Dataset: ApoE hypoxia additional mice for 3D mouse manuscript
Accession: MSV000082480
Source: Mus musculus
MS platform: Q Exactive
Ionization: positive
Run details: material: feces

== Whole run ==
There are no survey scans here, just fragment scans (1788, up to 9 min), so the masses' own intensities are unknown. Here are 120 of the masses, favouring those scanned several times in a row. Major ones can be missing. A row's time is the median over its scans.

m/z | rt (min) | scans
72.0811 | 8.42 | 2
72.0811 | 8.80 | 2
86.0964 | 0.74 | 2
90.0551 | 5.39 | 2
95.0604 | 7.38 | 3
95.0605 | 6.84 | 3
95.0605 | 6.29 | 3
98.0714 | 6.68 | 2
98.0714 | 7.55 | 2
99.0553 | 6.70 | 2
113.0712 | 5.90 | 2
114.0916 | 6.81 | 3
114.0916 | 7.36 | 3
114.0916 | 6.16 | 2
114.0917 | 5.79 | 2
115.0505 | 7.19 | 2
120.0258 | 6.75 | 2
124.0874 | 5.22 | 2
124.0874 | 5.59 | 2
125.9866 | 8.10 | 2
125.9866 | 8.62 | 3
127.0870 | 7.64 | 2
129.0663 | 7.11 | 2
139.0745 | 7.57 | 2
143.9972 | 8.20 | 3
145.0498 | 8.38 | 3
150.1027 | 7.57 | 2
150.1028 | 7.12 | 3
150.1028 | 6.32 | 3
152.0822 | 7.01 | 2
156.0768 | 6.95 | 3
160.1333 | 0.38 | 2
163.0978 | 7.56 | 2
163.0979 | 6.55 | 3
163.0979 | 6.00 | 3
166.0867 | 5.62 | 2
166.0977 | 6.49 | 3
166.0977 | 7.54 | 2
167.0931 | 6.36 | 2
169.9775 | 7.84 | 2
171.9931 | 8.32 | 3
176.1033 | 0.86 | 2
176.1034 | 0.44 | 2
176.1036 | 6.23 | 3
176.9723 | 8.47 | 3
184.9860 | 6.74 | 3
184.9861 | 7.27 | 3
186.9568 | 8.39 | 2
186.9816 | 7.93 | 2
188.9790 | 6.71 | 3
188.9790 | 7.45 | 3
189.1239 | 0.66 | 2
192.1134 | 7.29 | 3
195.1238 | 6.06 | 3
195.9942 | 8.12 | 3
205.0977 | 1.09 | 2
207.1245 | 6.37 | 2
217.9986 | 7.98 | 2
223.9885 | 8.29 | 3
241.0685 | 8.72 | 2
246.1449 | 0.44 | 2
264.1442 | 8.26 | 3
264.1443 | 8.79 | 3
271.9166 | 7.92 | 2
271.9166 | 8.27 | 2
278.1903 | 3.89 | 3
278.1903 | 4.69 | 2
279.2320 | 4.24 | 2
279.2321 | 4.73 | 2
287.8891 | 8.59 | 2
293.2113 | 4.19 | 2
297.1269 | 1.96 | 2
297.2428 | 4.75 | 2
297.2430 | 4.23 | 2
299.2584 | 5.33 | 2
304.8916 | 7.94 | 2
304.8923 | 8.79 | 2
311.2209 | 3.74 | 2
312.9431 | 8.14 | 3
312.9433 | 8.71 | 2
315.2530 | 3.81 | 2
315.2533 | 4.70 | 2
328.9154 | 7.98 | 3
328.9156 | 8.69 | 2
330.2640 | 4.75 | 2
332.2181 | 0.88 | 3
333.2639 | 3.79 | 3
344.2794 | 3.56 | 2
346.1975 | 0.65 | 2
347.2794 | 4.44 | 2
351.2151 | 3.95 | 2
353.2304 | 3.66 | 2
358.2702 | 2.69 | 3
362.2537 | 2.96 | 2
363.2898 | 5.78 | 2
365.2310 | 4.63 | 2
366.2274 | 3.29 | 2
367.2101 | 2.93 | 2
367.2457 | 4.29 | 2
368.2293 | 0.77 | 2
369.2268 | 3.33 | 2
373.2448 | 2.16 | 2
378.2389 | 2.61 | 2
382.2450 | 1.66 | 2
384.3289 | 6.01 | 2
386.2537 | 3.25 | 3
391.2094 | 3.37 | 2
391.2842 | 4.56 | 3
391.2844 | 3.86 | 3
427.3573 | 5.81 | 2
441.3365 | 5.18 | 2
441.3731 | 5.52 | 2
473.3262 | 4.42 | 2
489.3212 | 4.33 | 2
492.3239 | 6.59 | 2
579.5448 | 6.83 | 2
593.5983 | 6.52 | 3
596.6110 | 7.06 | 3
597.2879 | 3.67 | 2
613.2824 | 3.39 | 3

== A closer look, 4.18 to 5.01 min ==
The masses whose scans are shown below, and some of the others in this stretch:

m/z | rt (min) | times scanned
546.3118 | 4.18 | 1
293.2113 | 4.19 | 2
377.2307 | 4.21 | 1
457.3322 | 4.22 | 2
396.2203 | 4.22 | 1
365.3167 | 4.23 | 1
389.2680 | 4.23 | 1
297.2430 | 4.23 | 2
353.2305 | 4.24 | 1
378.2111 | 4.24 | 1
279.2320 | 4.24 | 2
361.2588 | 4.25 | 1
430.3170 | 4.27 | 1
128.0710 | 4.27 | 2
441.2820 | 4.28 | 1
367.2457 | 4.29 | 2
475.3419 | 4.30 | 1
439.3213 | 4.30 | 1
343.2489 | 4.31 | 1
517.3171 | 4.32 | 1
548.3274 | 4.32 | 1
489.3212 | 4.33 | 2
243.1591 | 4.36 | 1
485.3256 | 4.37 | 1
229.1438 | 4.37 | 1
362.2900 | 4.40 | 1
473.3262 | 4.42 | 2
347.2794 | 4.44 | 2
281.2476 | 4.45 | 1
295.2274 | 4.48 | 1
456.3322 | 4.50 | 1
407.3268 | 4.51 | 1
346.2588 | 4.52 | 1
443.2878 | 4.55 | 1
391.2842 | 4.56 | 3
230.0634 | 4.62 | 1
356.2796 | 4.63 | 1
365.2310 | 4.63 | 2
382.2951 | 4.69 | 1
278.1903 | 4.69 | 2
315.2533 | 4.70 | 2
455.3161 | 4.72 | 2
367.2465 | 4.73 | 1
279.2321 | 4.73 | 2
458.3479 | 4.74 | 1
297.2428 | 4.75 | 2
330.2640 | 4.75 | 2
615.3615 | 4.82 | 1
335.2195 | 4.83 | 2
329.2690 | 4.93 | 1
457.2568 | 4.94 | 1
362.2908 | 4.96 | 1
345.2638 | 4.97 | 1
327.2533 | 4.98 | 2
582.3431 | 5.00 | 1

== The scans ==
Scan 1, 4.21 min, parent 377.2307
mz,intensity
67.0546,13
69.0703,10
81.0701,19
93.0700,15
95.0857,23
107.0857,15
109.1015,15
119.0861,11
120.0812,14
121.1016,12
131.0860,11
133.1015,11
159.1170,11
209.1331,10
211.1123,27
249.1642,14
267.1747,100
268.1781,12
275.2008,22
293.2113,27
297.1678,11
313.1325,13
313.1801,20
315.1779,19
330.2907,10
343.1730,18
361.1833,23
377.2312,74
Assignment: Fragments with one fitting formula: 159.1170 C12H15+, 133.1015 C10H13+, 131.0860 C10H11+, 121.1016 C9H13+, 120.0812 C8H10N+, 119.0861 C9H11+, 109.1015 C8H13+, 107.0857 C8H11+, 95.0857 C7H11+, 93.0700 C7H9+, 81.0701 C6H9+, 69.0703 C5H9+, 67.0546 C5H7+.

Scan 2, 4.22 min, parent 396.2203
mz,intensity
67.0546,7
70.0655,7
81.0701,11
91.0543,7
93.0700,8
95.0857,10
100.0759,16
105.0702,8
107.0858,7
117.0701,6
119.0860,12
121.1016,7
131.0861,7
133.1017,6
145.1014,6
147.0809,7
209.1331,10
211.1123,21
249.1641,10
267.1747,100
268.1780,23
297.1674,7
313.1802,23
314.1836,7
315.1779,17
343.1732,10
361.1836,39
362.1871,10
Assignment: Best ion formula, uncertain: C21H34NO4S+.
Fragment ions:
- m/z 361.1836 C21H29O3S+ loss of H2O + NH3
- m/z 343.1732 C21H27O2S+ loss of 2 H2O + NH3
- m/z 315.1779 C20H27OS+
- m/z 313.1802 C20H25O3+
- m/z 297.1674 C20H25S+
- m/z 267.1747 C19H23O+
- m/z 249.1641 C19H21+
- m/z 211.1123 C15H15O+
- m/z 209.1331 C16H17+
- m/z 147.0809 C10H11O+
- m/z 145.1014 C11H13+
- m/z 133.1017 C10H13+
- m/z 131.0861 C10H11+
- m/z 121.1016 C9H13+
- m/z 119.0860 C9H11+
- m/z 117.0701 C9H9+
- m/z 107.0858 C8H11+
- m/z 105.0702 C8H9+
- m/z 95.0857 C7H11+
- m/z 93.0700 C7H9+
- m/z 91.0543 C7H7+
- m/z 81.0701 C6H9+
- m/z 67.0546 C5H7+

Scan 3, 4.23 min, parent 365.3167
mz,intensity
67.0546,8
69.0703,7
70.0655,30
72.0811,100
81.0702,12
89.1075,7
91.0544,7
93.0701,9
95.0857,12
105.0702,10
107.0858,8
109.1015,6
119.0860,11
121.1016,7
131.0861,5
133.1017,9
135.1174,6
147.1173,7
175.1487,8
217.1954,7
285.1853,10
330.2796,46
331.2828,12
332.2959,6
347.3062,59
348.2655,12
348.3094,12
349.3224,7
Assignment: Tentatively the lipid FA 18:3;O amide of putrescine (C22H40N2O2, [M+H]+).
Fragment ions:
- m/z 347.3062 C22H39N2O+ loss of H2O
- m/z 330.2796 C22H36NO+ loss of H2O + NH3
- m/z 217.1954 C16H25+
- m/z 175.1487 C13H19+
- m/z 147.1173 C11H15+
- m/z 135.1174 C10H15+
- m/z 133.1017 C10H13+
- m/z 131.0861 C10H11+
- m/z 121.1016 C9H13+
- m/z 119.0860 C9H11+
- m/z 109.1015 C8H13+
- m/z 107.0858 C8H11+
- m/z 105.0702 C8H9+
- m/z 95.0857 C7H11+
- m/z 93.0701 C7H9+
- m/z 91.0544 C7H7+
- m/z 89.1075 C4H13N2+
- m/z 81.0702 C6H9+
- m/z 72.0811 C4H10N+
- m/z 70.0655 C4H8N+
- m/z 69.0703 C5H9+
- m/z 67.0546 C5H7+

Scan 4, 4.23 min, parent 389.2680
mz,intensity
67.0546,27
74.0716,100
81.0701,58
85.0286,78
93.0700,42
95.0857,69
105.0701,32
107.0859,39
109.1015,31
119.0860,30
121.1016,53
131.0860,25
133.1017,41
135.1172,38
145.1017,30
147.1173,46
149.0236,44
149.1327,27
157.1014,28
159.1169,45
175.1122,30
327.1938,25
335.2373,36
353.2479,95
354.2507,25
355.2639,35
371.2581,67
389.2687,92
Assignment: Ion formula C24H37O4+; adduct and structure open.
Fragment ions:
- m/z 389.2687 precursor
- m/z 371.2581 C24H35O3+ loss of H2O
- m/z 353.2479 C24H33O2+ loss of 2 H2O
- m/z 335.2373 C24H31O+ loss of 3 H2O
- m/z 175.1122 C12H15O+
- m/z 159.1169 C12H15+
- m/z 157.1014 C12H13+
- m/z 149.1327 C11H17+
- m/z 149.0236 C8H5O3+
- m/z 147.1173 C11H15+
- m/z 145.1017 C11H13+
- m/z 135.1172 C10H15+
- m/z 133.1017 C10H13+
- m/z 131.0860 C10H11+
- m/z 121.1016 C9H13+
- m/z 119.0860 C9H11+
- m/z 109.1015 C8H13+
- m/z 107.0859 C8H11+
- m/z 105.0701 C8H9+
- m/z 95.0857 C7H11+
- m/z 93.0700 C7H9+
- m/z 85.0286 C4H5O2+
- m/z 81.0701 C6H9+
- m/z 67.0546 C5H7+

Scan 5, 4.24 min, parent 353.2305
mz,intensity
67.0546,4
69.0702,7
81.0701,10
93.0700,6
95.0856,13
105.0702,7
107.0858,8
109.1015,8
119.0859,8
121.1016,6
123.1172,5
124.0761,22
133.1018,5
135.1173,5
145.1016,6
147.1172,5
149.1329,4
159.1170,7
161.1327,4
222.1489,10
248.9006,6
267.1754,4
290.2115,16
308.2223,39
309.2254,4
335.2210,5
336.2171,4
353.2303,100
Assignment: Likely formula C18H34O5 ([M+Na]+, ion C18H34NaO5+). A better scan would help confirm this.
Fragment ions:
- m/z 353.2303 precursor
- m/z 335.2210 C18H32NaO4+ loss of H2O
- m/z 161.1327 C12H17+
- m/z 159.1170 C12H15+
- m/z 149.1329 C11H17+
- m/z 147.1172 C11H15+
- m/z 145.1016 C11H13+
- m/z 135.1173 C10H15+
- m/z 133.1018 C10H13+
- m/z 123.1172 C9H15+
- m/z 121.1016 C9H13+
- m/z 119.0859 C9H11+
- m/z 109.1015 C8H13+
- m/z 107.0858 C8H11+
- m/z 105.0702 C8H9+
- m/z 95.0856 C7H11+
- m/z 93.0700 C7H9+
- m/z 81.0701 C6H9+
- m/z 69.0702 C5H9+
- m/z 67.0546 C5H7+

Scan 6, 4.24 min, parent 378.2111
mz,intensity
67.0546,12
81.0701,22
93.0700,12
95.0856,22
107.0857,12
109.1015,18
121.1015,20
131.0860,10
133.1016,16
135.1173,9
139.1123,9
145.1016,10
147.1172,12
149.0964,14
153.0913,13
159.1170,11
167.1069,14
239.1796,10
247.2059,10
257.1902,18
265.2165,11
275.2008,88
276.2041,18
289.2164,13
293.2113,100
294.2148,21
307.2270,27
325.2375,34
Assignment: Best ion formula, uncertain: C21H32NO3S+. A better scan would help confirm this.
Fragment ions:
- m/z 307.2270 C19H31O3+ loss of C2HNS
- m/z 293.2113 C18H29O3+ loss of C3H3NS
- m/z 289.2164 C19H29O2+ loss of C2H3NOS
- m/z 275.2008 C18H27O2+
- m/z 265.2165 C17H29O2+
- m/z 257.1902 C18H25O+
- m/z 247.2059 C17H27O+
- m/z 239.1796 C18H23+
- m/z 167.1069 C10H15O2+
- m/z 159.1170 C12H15+
- m/z 153.0913 C9H13O2+
- m/z 149.0964 C10H13O+
- m/z 147.1172 C11H15+
- m/z 145.1016 C11H13+
- m/z 139.1123 C9H15O+
- m/z 135.1173 C10H15+
- m/z 133.1016 C10H13+
- m/z 131.0860 C10H11+
- m/z 121.1015 C9H13+
- m/z 109.1015 C8H13+
- m/z 107.0857 C8H11+
- m/z 95.0856 C7H11+
- m/z 93.0700 C7H9+
- m/z 81.0701 C6H9+
- m/z 67.0546 C5H7+

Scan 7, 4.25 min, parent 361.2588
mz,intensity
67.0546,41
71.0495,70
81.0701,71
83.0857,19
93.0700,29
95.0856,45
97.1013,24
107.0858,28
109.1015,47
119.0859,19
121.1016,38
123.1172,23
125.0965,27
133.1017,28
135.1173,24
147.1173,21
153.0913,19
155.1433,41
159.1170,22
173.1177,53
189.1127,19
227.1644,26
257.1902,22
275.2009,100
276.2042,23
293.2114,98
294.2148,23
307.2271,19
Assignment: Tentatively the lipid FA 18:1;O4 methyl ester (C19H36O6, [M+H]+).
Fragment ions:
- m/z 307.2271 C19H31O3+ loss of 3 H2O
- m/z 293.2114 C18H29O3+
- m/z 275.2009 C18H27O2+
- m/z 257.1902 C18H25O+
- m/z 227.1644 C13H23O3+
- m/z 189.1127 C9H17O4+
- m/z 173.1177 C9H17O3+
- m/z 159.1170 C12H15+
- m/z 155.1433 C10H19O+
- m/z 153.0913 C9H13O2+
- m/z 147.1173 C11H15+
- m/z 135.1173 C10H15+
- m/z 133.1017 C10H13+
- m/z 125.0965 C8H13O+
- m/z 123.1172 C9H15+
- m/z 121.1016 C9H13+
- m/z 119.0859 C9H11+
- m/z 109.1015 C8H13+
- m/z 107.0858 C8H11+
- m/z 97.1013 C7H13+
- m/z 95.0856 C7H11+
- m/z 93.0700 C7H9+
- m/z 83.0857 C6H11+
- m/z 81.0701 C6H9+
- m/z 71.0495 C4H7O+
- m/z 67.0546 C5H7+

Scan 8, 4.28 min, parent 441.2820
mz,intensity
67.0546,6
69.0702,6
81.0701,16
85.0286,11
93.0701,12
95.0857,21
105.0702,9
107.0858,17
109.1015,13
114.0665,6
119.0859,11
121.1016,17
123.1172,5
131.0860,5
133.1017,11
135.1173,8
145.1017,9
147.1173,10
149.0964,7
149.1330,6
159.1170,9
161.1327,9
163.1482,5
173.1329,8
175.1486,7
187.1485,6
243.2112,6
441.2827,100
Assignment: Tentatively the lipid LPC 12:0 (C20H42NO7P, [M+H]+). What was isolated is the M+1 isotope of that ion.

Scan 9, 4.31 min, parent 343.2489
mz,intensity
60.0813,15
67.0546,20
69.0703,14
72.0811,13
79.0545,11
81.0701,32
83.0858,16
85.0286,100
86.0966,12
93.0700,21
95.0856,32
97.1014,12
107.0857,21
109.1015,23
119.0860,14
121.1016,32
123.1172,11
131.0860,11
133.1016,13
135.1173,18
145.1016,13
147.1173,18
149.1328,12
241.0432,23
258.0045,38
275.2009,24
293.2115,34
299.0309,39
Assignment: Fragments with one fitting formula: 149.1328 C11H17+, 135.1173 C10H15+, 133.1016 C10H13+, 131.0860 C10H11+, 123.1172 C9H15+, 121.1016 C9H13+, 119.0860 C9H11+, 109.1015 C8H13+, 107.0857 C8H11+, 97.1014 C7H13+, 95.0856 C7H11+, 93.0700 C7H9+, 86.0966 C5H12N+, 85.0286 C4H5O2+, 83.0858 C6H11+, 81.0701 C6H9+, 79.0545 C6H7+, 72.0811 C4H10N+, 69.0703 C5H9+, 67.0546 C5H7+, 60.0813 C3H10N+.

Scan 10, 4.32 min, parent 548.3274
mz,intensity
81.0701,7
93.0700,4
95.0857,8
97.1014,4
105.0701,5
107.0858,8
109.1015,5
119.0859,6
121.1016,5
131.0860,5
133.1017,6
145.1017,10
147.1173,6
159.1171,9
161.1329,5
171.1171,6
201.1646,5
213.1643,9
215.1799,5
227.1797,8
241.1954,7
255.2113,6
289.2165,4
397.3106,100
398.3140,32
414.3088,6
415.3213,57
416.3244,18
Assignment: Likely formula C27H46O8S ([M+NH4]+, ion C27H50NO8S+).

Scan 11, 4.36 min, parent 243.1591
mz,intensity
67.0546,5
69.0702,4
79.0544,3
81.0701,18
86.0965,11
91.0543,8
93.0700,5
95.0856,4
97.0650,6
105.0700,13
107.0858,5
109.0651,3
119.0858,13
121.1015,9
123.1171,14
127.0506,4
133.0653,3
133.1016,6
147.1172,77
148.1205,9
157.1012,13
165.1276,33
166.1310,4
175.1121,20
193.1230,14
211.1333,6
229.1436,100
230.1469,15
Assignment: Fragments with one fitting formula: 165.1276 C11H17O+, 123.1171 C9H15+, 121.1015 C9H13+, 107.0858 C8H11+, 97.0650 C6H9O+, 86.0965 C5H12N+, 81.0701 C6H9+, 67.0546 C5H7+.

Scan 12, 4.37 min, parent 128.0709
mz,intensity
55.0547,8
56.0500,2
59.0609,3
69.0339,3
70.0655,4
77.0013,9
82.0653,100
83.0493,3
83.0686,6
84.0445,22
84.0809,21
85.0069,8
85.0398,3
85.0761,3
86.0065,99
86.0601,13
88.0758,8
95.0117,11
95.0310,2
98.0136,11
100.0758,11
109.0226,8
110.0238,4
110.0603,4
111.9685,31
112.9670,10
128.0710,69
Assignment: Best ion formula, uncertain: C6H10NO2+.
Fragment ions:
- m/z 128.0710 precursor
- m/z 110.0603 C6H8NO+ loss of H2O
- m/z 100.0758 C5H10NO+ loss of CO
- m/z 86.0601 C4H8NO+ loss of C2H2O
- m/z 84.0809 C5H10N+ loss of CO2
- m/z 84.0445 C4H6NO+ loss of C2H4O
- m/z 82.0653 C5H8N+ loss of CH2O2
- m/z 70.0655 C4H8N+ loss of C2H2O2
- m/z 55.0547 C4H7+ loss of C2H3NO2

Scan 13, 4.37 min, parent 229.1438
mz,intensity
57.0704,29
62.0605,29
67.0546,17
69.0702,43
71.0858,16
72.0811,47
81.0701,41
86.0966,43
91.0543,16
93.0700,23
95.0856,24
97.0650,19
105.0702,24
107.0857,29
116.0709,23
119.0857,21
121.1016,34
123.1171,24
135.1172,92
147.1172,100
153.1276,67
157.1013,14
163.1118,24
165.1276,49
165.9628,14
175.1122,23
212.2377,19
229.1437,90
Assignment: Mass differences fit 3 H2O to 175.1122, CH2O2 + H2O to 165.1276. Fragments with one fitting formula: 165.1276 C11H17O+, 163.1118 C11H15O+, 153.1276 C10H17O+, 135.1172 C10H15+, 123.1171 C9H15+, 121.1016 C9H13+, 107.0857 C8H11+, 97.0650 C6H9O+, 95.0856 C7H11+, 93.0700 C7H9+, 86.0966 C5H12N+, 81.0701 C6H9+, 72.0811 C4H10N+, 71.0858 C5H11+, 69.0702 C5H9+, 67.0546 C5H7+, 62.0605 C2H8NO+, 57.0704 C4H9+.

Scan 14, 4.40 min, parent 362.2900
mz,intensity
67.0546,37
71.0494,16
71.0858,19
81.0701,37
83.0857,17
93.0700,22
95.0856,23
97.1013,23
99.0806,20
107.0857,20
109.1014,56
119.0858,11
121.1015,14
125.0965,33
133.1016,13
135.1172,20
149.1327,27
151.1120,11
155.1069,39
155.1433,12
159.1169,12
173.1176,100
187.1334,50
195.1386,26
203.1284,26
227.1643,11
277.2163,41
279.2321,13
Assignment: Likely formula C19H36O5 ([M+NH4]+, ion C19H40NO5+).
Fragment ions:
- m/z 279.2321 C18H31O2+
- m/z 277.2163 C18H29O2+
- m/z 203.1284 C10H19O4+
- m/z 195.1386 C12H19O2+
- m/z 187.1334 C10H19O3+
- m/z 173.1176 C9H17O3+
- m/z 159.1169 C12H15+
- m/z 155.1433 C10H19O+
- m/z 155.1069 C9H15O2+
- m/z 151.1120 C10H15O+
- m/z 149.1327 C11H17+
- m/z 135.1172 C10H15+
- m/z 133.1016 C10H13+
- m/z 125.0965 C8H13O+
- m/z 121.1015 C9H13+
- m/z 119.0858 C9H11+
- m/z 109.1014 C8H13+
- m/z 107.0857 C8H11+
- m/z 99.0806 C6H11O+
- m/z 97.1013 C7H13+
- m/z 95.0856 C7H11+
- m/z 93.0700 C7H9+
- m/z 83.0857 C6H11+
- m/z 81.0701 C6H9+
- m/z 71.0858 C5H11+
- m/z 71.0494 C4H7O+
- m/z 67.0546 C5H7+

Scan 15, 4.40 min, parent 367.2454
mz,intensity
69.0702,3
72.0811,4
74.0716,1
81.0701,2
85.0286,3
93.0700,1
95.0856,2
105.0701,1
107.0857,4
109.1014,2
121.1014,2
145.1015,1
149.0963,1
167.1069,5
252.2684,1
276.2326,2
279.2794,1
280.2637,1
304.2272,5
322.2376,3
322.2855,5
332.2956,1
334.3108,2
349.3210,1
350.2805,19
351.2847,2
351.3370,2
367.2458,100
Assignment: Likely formula C19H36O5 ([M+Na]+, ion C19H36NaO5+).

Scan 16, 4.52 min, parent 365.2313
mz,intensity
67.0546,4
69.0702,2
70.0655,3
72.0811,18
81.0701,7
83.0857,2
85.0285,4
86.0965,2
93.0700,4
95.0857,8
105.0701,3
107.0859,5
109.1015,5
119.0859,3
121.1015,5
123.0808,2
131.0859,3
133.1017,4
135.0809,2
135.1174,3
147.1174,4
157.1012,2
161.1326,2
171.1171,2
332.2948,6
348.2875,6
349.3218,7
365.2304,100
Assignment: Fragments with one fitting formula: 171.1171 C13H15+, 161.1326 C12H17+, 157.1012 C12H13+, 147.1174 C11H15+, 135.1174 C10H15+, 135.0809 C9H11O+, 133.1017 C10H13+, 131.0859 C10H11+, 123.0808 C8H11O+, 121.1015 C9H13+, 119.0859 C9H11+, 109.1015 C8H13+, 107.0859 C8H11+, 105.0701 C8H9+, 95.0857 C7H11+, 93.0700 C7H9+, 86.0965 C5H12N+, 85.0285 C4H5O2+, 83.0857 C6H11+, 81.0701 C6H9+, 72.0811 C4H10N+, 70.0655 C4H8N+, 69.0702 C5H9+, 67.0546 C5H7+.

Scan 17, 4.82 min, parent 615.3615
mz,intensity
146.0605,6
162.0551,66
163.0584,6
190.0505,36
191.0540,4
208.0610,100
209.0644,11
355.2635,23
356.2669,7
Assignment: Best ion formula, uncertain: C34H51N2O8+.
Fragment ions:
- m/z 355.2635 C24H35O2+
- m/z 208.0610 C10H10NO4+
- m/z 190.0505 C10H8NO3+
- m/z 162.0551 C9H8NO2+
- m/z 146.0605 C9H8NO+

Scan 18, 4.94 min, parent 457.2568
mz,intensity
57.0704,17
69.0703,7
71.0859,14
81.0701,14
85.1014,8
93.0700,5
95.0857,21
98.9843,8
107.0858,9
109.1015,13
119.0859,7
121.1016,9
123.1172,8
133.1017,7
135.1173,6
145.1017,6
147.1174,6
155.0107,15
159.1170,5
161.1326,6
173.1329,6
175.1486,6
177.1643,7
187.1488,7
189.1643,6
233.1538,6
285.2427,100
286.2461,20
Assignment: Tentatively the lipid LPG 14:0 (C20H41O9P, [M+H]+).
Fragment ions:
- m/z 285.2427 C17H33O3+
- m/z 233.1538 C15H21O2+
- m/z 189.1643 C14H21+
- m/z 187.1488 C14H19+
- m/z 177.1643 C13H21+
- m/z 175.1486 C13H19+
- m/z 173.1329 C13H17+
- m/z 161.1326 C12H17+
- m/z 159.1170 C12H15+
- m/z 155.0107 C3H8O5P+
- m/z 147.1174 C11H15+
- m/z 145.1017 C11H13+
- m/z 135.1173 C10H15+
- m/z 133.1017 C10H13+
- m/z 123.1172 C9H15+
- m/z 121.1016 C9H13+
- m/z 119.0859 C9H11+
- m/z 109.1015 C8H13+
- m/z 107.0858 C8H11+
- m/z 98.9843 H4O4P+
- m/z 95.0857 C7H11+
- m/z 93.0700 C7H9+
- m/z 85.1014 C6H13+
- m/z 81.0701 C6H9+
- m/z 71.0859 C5H11+
- m/z 69.0703 C5H9+
- m/z 57.0704 C4H9+

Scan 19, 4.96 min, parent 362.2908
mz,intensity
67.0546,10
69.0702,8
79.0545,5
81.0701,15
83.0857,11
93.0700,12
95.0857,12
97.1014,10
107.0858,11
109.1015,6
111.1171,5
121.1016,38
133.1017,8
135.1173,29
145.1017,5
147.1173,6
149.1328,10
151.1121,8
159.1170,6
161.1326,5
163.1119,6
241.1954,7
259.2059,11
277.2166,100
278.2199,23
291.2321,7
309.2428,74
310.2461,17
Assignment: Tentatively the lipid FA 18:1;O3 methyl ester (C19H36O5, [M+NH4]+).
Fragment ions:
- m/z 309.2428 C19H33O3+ loss of 2 H2O + NH3
- m/z 291.2321 C19H31O2+
- m/z 277.2166 C18H29O2+
- m/z 259.2059 C18H27O+
- m/z 163.1119 C11H15O+
- m/z 161.1326 C12H17+
- m/z 159.1170 C12H15+
- m/z 151.1121 C10H15O+
- m/z 149.1328 C11H17+
- m/z 147.1173 C11H15+
- m/z 145.1017 C11H13+
- m/z 135.1173 C10H15+
- m/z 133.1017 C10H13+
- m/z 121.1016 C9H13+
- m/z 111.1171 C8H15+
- m/z 109.1015 C8H13+
- m/z 107.0858 C8H11+
- m/z 97.1014 C7H13+
- m/z 95.0857 C7H11+
- m/z 93.0700 C7H9+
- m/z 83.0857 C6H11+
- m/z 81.0701 C6H9+
- m/z 79.0545 C6H7+
- m/z 69.0702 C5H9+
- m/z 67.0546 C5H7+

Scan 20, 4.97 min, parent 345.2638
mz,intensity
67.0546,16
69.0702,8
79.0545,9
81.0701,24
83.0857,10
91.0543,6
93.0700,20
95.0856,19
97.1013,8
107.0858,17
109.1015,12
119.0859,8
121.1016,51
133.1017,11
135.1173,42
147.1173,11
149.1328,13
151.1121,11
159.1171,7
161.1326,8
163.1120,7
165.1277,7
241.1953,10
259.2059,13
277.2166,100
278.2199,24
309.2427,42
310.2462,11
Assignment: Elutes with scan 19, and the two masses fit one molecule, C19H36O5, as [M+NH4]+ there and [M+H]+ here. Tentatively the lipid FA 18:1;O3 methyl ester (C19H36O5, [M+H]+).
Fragment ions:
- m/z 309.2427 C19H33O3+ loss of 2 H2O
- m/z 277.2166 C18H29O2+
- m/z 259.2059 C18H27O+
- m/z 241.1953 C18H25+
- m/z 165.1277 C11H17O+
- m/z 163.1120 C11H15O+
- m/z 161.1326 C12H17+
- m/z 159.1171 C12H15+
- m/z 151.1121 C10H15O+
- m/z 149.1328 C11H17+
- m/z 147.1173 C11H15+
- m/z 135.1173 C10H15+
- m/z 133.1017 C10H13+
- m/z 121.1016 C9H13+
- m/z 119.0859 C9H11+
- m/z 109.1015 C8H13+
- m/z 107.0858 C8H11+
- m/z 97.1013 C7H13+
- m/z 95.0856 C7H11+
- m/z 93.0700 C7H9+
- m/z 91.0543 C7H7+
- m/z 83.0857 C6H11+
- m/z 81.0701 C6H9+
- m/z 79.0545 C6H7+
- m/z 69.0702 C5H9+
- m/z 67.0546 C5H7+

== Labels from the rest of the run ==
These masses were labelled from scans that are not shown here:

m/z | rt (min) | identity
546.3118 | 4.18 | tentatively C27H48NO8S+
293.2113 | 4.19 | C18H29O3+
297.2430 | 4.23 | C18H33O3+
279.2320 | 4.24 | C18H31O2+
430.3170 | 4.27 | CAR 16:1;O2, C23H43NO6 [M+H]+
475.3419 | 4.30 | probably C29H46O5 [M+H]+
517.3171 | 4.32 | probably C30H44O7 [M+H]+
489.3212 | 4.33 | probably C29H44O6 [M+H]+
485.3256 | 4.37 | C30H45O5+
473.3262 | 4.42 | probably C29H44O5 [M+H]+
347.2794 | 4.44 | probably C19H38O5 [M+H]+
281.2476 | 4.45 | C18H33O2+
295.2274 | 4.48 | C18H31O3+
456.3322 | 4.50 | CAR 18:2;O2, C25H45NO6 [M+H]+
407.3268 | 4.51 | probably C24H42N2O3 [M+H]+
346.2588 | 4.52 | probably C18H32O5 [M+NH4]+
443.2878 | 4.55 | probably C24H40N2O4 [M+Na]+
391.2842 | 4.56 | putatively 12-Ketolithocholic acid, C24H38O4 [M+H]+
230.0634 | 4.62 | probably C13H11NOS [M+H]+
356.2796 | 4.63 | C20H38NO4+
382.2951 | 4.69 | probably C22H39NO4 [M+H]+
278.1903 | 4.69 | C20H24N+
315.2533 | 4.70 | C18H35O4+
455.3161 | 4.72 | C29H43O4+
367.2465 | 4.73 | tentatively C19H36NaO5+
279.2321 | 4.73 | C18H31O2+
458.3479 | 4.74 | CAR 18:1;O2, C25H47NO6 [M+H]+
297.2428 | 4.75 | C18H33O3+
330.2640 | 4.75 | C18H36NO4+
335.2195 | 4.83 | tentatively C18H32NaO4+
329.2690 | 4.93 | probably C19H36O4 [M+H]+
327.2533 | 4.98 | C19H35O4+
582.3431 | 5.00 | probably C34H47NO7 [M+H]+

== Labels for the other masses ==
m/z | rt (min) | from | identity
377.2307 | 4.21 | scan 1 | not assigned
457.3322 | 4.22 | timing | probably [M+H-H2O]+ of the molecule that gives 475.3419 (C29H46O5)
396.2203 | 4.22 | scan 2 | tentatively C21H34NO4S+
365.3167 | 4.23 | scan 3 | tentatively FA 18:3;O amide of putrescine, C22H40N2O2 [M+H]+
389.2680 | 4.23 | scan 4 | C24H37O4+
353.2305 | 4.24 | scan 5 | probably C18H34O5 [M+Na]+
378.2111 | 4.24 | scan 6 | tentatively C21H32NO3S+
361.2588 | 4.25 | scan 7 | tentatively FA 18:1;O4 methyl ester, C19H36O6 [M+H]+
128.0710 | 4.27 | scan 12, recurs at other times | tentatively C6H10NO2+ (perhaps background, or a peak's tail)
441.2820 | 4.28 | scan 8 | perhaps an isotope peak of C20H43NO7P+
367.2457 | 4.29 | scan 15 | probably C19H36O5 [M+Na]+
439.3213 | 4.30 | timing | probably [M+H-2H2O]+ of the molecule that gives 475.3419 (C29H46O5)
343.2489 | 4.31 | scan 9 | not assigned
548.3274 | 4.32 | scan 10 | probably C27H46O8S [M+NH4]+
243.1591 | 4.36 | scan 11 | not assigned
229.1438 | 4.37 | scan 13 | not assigned
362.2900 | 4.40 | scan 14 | probably C19H36O5 [M+NH4]+
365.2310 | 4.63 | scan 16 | not assigned
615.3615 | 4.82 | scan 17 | tentatively C34H51N2O8+
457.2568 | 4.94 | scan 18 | tentatively LPG 14:0, C20H41O9P [M+H]+
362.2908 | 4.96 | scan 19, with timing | probably [M+NH4]+ of the molecule that gives 345.2638 (tentatively FA 18:1;O3 methyl ester)
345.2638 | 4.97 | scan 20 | tentatively FA 18:1;O3 methyl ester, C19H36O5 [M+H]+

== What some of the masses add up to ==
- At 4.30 min, 3 masses probably come from one molecule, C29H46O5: 475.3419 [M+H]+, 457.3322 [M+H-H2O]+ and 439.3213 [M+H-2H2O]+.
- At 4.97 min, 2 masses probably come from one molecule, tentatively FA 18:1;O3 methyl ester (C19H36O5): 345.2638 [M+H]+ and 362.2908 [M+NH4]+.